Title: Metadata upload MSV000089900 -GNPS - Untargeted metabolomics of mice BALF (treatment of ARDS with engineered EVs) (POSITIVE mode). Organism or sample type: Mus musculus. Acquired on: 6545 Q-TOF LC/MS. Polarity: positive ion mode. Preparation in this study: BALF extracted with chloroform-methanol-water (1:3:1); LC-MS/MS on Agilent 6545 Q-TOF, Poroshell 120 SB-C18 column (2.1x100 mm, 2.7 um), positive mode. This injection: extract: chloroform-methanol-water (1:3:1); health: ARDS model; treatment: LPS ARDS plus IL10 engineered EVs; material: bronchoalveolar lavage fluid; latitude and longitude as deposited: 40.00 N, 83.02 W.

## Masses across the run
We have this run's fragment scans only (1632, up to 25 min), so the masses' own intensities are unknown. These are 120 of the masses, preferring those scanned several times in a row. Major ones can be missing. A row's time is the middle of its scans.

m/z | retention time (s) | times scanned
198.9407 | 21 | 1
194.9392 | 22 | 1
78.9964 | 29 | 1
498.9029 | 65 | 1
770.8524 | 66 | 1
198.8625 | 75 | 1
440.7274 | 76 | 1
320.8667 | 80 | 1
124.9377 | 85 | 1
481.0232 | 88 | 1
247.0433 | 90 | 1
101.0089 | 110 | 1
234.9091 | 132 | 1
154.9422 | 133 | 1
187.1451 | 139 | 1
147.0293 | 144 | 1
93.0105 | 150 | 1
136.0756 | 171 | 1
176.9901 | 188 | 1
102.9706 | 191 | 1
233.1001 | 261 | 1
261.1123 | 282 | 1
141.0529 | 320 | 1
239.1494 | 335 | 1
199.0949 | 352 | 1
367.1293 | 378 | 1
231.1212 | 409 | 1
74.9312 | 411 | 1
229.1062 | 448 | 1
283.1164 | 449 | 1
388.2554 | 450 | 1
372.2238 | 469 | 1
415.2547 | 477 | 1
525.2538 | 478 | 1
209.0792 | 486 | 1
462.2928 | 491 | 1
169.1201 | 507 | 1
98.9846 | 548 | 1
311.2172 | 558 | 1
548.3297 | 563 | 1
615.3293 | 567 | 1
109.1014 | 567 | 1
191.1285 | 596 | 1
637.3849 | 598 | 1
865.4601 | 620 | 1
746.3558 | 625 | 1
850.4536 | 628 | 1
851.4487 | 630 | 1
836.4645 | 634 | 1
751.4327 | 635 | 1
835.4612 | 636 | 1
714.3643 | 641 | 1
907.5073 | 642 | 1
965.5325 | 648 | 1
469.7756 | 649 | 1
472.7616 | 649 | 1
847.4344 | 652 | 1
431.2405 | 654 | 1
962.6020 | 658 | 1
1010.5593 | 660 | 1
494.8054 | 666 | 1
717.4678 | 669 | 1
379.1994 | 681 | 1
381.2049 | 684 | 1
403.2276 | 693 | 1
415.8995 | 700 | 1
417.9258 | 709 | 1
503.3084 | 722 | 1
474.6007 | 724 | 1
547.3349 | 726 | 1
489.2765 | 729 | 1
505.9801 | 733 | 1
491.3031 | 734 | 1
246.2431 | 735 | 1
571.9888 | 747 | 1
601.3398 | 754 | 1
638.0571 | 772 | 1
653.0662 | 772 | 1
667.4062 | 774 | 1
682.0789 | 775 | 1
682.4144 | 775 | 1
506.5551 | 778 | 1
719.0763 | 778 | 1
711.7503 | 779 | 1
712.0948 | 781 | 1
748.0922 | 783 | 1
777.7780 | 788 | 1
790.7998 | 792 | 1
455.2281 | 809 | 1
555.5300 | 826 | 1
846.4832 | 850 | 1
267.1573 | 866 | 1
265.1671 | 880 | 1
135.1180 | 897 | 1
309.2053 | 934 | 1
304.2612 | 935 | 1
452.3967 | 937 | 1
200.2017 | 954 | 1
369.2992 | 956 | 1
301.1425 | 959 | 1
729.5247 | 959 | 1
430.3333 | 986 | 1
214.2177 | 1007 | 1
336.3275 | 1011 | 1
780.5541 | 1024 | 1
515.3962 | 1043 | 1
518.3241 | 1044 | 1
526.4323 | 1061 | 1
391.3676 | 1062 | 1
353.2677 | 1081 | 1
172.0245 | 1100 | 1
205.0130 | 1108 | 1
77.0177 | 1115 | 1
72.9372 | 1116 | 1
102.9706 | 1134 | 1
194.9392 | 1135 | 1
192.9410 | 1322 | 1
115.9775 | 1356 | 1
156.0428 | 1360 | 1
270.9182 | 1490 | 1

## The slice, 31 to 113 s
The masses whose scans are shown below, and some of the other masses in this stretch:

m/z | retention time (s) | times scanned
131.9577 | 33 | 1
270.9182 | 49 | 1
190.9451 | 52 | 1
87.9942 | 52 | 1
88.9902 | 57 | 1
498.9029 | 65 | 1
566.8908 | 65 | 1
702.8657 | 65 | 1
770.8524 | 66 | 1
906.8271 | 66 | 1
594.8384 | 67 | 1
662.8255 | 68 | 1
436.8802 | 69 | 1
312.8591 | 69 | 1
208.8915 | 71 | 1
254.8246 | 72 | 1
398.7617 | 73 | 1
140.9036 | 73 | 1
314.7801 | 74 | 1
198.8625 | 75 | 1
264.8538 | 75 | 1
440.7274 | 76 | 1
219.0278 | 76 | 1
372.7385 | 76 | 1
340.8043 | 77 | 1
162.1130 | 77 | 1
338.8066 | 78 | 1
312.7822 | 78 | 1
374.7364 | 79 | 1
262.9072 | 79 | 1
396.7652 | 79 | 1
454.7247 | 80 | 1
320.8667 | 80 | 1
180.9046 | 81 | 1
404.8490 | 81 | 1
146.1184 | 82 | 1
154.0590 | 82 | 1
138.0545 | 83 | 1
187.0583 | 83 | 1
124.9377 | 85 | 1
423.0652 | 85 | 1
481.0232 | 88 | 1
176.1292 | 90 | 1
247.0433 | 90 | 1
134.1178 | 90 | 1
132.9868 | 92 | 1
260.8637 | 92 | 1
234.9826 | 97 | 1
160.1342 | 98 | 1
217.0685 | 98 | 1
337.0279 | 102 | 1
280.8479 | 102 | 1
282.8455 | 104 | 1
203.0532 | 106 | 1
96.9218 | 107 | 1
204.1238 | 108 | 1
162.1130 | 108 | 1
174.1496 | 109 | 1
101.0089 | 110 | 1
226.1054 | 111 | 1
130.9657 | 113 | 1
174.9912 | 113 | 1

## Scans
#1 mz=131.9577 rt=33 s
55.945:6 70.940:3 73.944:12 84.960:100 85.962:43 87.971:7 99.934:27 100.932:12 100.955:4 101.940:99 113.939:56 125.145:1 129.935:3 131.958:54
Reads as inorganic or metal-containing ion. Estimated probability 0.80.

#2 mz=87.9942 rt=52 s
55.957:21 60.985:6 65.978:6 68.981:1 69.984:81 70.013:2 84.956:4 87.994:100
Reads as inorganic or metal-containing ion. Estimated probability 0.80.

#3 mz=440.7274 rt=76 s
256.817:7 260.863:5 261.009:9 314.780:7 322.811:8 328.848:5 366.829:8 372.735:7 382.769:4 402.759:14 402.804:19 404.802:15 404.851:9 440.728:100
Reads as inorganic or metal-containing ion. A better scan would help confirm this. Estimated probability 0.78.

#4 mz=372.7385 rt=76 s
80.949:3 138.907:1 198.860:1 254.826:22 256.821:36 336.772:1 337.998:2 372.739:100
Reads as inorganic or metal-containing ion. Estimated probability 0.80.

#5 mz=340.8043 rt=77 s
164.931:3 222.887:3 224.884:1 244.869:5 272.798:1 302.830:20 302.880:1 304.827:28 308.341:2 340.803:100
Reads as inorganic or metal-containing ion. Estimated probability 0.80.

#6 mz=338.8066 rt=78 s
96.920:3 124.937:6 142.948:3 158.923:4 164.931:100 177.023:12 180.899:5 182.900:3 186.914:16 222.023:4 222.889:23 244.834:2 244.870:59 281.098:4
Reads as inorganic or metal-containing ion. Estimated probability 0.80.

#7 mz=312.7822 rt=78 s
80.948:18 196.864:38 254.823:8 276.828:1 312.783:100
Likely salt cluster ion: Cl5Na6+. Estimated probability 0.91.

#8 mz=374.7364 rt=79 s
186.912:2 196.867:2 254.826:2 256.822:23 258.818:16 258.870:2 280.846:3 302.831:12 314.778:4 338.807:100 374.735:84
Reads as inorganic or metal-containing ion. Estimated probability 0.80.

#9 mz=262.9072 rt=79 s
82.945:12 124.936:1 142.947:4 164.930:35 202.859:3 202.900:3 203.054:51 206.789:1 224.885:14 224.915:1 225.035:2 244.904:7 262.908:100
Reads as inorganic or metal-containing ion. Estimated probability 0.80.

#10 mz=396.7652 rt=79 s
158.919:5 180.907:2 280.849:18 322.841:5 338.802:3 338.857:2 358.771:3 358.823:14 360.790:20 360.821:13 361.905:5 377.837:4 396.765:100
Reads as inorganic or metal-containing ion. Estimated probability 0.80.

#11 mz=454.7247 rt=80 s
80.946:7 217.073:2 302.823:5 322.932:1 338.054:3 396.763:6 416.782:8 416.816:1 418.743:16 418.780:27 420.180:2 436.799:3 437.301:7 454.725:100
Reads as inorganic or metal-containing ion. A better scan would help confirm this. Estimated probability 0.76.

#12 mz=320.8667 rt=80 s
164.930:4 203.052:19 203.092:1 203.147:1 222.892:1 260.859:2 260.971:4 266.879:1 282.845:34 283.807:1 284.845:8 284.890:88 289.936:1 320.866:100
Reads as inorganic or metal-containing ion. Estimated probability 0.80.

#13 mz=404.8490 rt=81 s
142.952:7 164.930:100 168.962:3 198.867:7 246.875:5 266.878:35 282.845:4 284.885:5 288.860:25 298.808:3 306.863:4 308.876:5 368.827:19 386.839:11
Reads as inorganic or metal-containing ion. Estimated probability 0.80.

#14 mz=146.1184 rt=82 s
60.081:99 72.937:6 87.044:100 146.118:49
The ion is C7H16NO2+. Estimated probability 1.00.
Candidates for C7H16NO2 [M]+, with the chance of each: Deoxycarnitine, C[N+](C)(C)CCCC(=O)O: 41% | Acetylcholine, CC(=O)OCC[N+](C)(C)C: 32% | not listed: 27%
Assigned peaks: 146.118 = precursor | 87.044 = C4H7O2+ (loss of C3H9N) | 60.081 = C3H10N+ (loss of C4H6O2)

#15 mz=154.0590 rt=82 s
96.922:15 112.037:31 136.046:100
Likely Creatine, CN(CC(=O)O)C(=N)N (C4H9N3O2, [M+Na]+).

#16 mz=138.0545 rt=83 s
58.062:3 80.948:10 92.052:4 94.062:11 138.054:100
Ion formula probably C7H8NO2+. A better scan would help confirm this.

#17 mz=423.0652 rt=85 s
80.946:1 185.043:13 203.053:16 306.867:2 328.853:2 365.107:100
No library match. Tentative formulas, best first: C14H21ClNaO11+ 0.10.

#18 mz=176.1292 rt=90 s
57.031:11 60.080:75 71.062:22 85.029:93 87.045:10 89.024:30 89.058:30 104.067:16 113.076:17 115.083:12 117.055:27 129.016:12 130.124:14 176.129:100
The ion is C8H18NO3+. Estimated probability 1.00.
Candidates for C8H18NO3 [M]+, with the chance of each: (3-carboxy-3-methoxypropyl)-trimethylazanium, COC(CC[N+](C)(C)C)C(=O)O: 14% | COC(=O)C(O)CC[N+](C)(C)C (in silico): 6% | not listed: 80%
Assigned peaks: 176.129 = precursor | 130.124 = C7H16NO+ (loss of CH2O2) | 117.055 = C5H9O3+ (loss of C3H9N) | 89.024 = C3H5O3+ (loss of C5H13N) | 87.045 = C4H7O2+ (loss of C4H11NO) | 85.029 = C4H5O2+ | 60.080 = C3H10N+

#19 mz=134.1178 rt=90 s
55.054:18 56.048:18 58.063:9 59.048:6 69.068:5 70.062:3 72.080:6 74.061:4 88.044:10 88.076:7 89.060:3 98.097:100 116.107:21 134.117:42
Formula C6H15NO2, ion [M+H]+. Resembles Diisopropanolamine (C(NCC(C)O)C(C)O) but not peak for peak; possibly an isomer.
Assigned peaks: 134.117 = precursor | 116.107 = C6H14NO+ (loss of H2O) | 98.097 = C6H12N+ (loss of 2 H2O) | 59.048 = C3H7O+ (loss of C3H9NO)

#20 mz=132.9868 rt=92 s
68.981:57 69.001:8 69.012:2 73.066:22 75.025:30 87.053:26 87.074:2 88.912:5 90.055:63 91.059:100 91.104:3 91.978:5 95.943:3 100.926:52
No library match. No confident formula.

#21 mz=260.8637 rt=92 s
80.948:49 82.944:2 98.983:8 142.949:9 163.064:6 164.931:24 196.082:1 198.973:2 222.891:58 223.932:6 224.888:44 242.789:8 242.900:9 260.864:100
Reads as inorganic or metal-containing ion. Estimated probability 0.80.

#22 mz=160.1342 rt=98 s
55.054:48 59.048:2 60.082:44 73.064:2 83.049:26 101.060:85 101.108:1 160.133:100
The ion is C8H18NO2+. Estimated probability 1.00.
Assigned peaks: 160.133 = precursor | 101.060 = C5H9O2+ (loss of C3H9N) | 83.049 = C5H7O+ | 60.082 = C3H10N+ | 55.054 = C4H7+

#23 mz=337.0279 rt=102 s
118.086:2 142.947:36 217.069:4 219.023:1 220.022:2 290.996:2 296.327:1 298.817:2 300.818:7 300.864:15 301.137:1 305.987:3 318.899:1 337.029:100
Reads as inorganic or metal-containing ion. Estimated probability 0.80.

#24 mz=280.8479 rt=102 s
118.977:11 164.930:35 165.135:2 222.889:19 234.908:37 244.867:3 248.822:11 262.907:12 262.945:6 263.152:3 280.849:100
Reads as inorganic or metal-containing ion. Estimated probability 0.80.

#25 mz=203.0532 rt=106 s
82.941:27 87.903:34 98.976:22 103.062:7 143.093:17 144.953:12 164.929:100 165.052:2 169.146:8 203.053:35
Reads as inorganic or metal-containing ion. A better scan would help confirm this. Estimated probability 0.78.

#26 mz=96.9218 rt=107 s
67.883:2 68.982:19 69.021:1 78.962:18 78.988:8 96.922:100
Reads as inorganic or metal-containing ion. Estimated probability 0.80.

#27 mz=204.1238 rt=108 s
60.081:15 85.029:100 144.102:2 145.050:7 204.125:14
The ion is C9H18NO4+. Estimated probability 1.00.
Assigned peaks: 204.125 = precursor | 145.050 = C6H9O4+ (loss of C3H9N) | 85.029 = C4H5O2+ | 60.081 = C3H10N+

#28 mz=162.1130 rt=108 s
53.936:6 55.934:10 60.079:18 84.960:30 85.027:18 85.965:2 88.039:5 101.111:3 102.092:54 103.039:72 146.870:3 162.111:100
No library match. No confident formula. Precursor loses C3H9N to 103.039, C2H4O2 to 102.092.

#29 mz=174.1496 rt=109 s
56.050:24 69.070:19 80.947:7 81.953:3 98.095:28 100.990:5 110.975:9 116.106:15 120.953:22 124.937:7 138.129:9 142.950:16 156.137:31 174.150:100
The ion is C9H20NO2+.

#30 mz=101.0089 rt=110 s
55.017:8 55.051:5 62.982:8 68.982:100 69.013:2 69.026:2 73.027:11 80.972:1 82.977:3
Reads as inorganic or metal-containing ion. Estimated probability 0.80.

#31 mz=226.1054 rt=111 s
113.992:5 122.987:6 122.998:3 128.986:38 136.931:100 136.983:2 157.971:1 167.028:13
The ion is C9H17NNaO4+. Another ion of the same compound would help confirm this. Much of the strong signal is not assigned to this ion.

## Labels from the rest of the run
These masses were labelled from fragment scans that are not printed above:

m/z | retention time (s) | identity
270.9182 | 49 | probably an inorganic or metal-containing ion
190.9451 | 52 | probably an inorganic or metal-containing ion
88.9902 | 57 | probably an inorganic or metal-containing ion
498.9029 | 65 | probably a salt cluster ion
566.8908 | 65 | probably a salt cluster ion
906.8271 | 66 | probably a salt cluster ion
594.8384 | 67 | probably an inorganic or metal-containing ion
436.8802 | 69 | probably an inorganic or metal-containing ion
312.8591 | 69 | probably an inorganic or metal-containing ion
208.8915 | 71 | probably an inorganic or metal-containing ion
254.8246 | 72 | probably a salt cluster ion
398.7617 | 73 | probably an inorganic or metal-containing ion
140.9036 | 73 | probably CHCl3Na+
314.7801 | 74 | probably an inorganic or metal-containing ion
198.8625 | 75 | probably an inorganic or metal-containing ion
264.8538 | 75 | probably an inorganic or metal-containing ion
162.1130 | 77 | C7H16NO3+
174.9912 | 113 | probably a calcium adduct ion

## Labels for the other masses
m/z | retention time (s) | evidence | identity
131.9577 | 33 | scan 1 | probably an inorganic or metal-containing ion
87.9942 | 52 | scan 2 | probably an inorganic or metal-containing ion
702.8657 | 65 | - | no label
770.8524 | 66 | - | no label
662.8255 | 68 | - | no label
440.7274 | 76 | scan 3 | probably an inorganic or metal-containing ion
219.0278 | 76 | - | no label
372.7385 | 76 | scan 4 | probably an inorganic or metal-containing ion
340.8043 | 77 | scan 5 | probably an inorganic or metal-containing ion
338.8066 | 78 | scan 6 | probably an inorganic or metal-containing ion
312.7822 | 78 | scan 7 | probably a salt cluster ion
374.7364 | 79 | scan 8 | probably an inorganic or metal-containing ion
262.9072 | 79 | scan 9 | probably an inorganic or metal-containing ion
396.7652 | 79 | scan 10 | probably an inorganic or metal-containing ion
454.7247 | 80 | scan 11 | probably an inorganic or metal-containing ion
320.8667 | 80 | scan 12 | probably an inorganic or metal-containing ion
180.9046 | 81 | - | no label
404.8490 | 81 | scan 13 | probably an inorganic or metal-containing ion
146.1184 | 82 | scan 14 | C7H16NO2+
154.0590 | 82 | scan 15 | likely Creatine, C4H9N3O2 [M+Na]+
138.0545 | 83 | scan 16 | tentatively C7H8NO2+
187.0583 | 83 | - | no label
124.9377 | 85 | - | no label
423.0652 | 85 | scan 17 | no label
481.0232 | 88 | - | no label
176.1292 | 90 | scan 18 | C8H18NO3+
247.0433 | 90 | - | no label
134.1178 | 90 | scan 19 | tentatively Diisopropanolamine or an isomer, C6H15NO2 [M+H]+, usually a lab contaminant
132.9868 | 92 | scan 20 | no label
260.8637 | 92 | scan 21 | probably an inorganic or metal-containing ion
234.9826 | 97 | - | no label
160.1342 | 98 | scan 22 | C8H18NO2+
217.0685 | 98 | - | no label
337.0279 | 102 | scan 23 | probably an inorganic or metal-containing ion
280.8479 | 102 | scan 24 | probably an inorganic or metal-containing ion
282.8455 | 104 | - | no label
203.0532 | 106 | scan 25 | probably an inorganic or metal-containing ion
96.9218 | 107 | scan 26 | probably an inorganic or metal-containing ion
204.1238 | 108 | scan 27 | C9H18NO4+
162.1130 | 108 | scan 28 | no label
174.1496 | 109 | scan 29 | probably C9H20NO2+
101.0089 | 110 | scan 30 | probably an inorganic or metal-containing ion
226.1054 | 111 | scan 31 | probably C9H17NNaO4+ (the spectrum may be mixed)
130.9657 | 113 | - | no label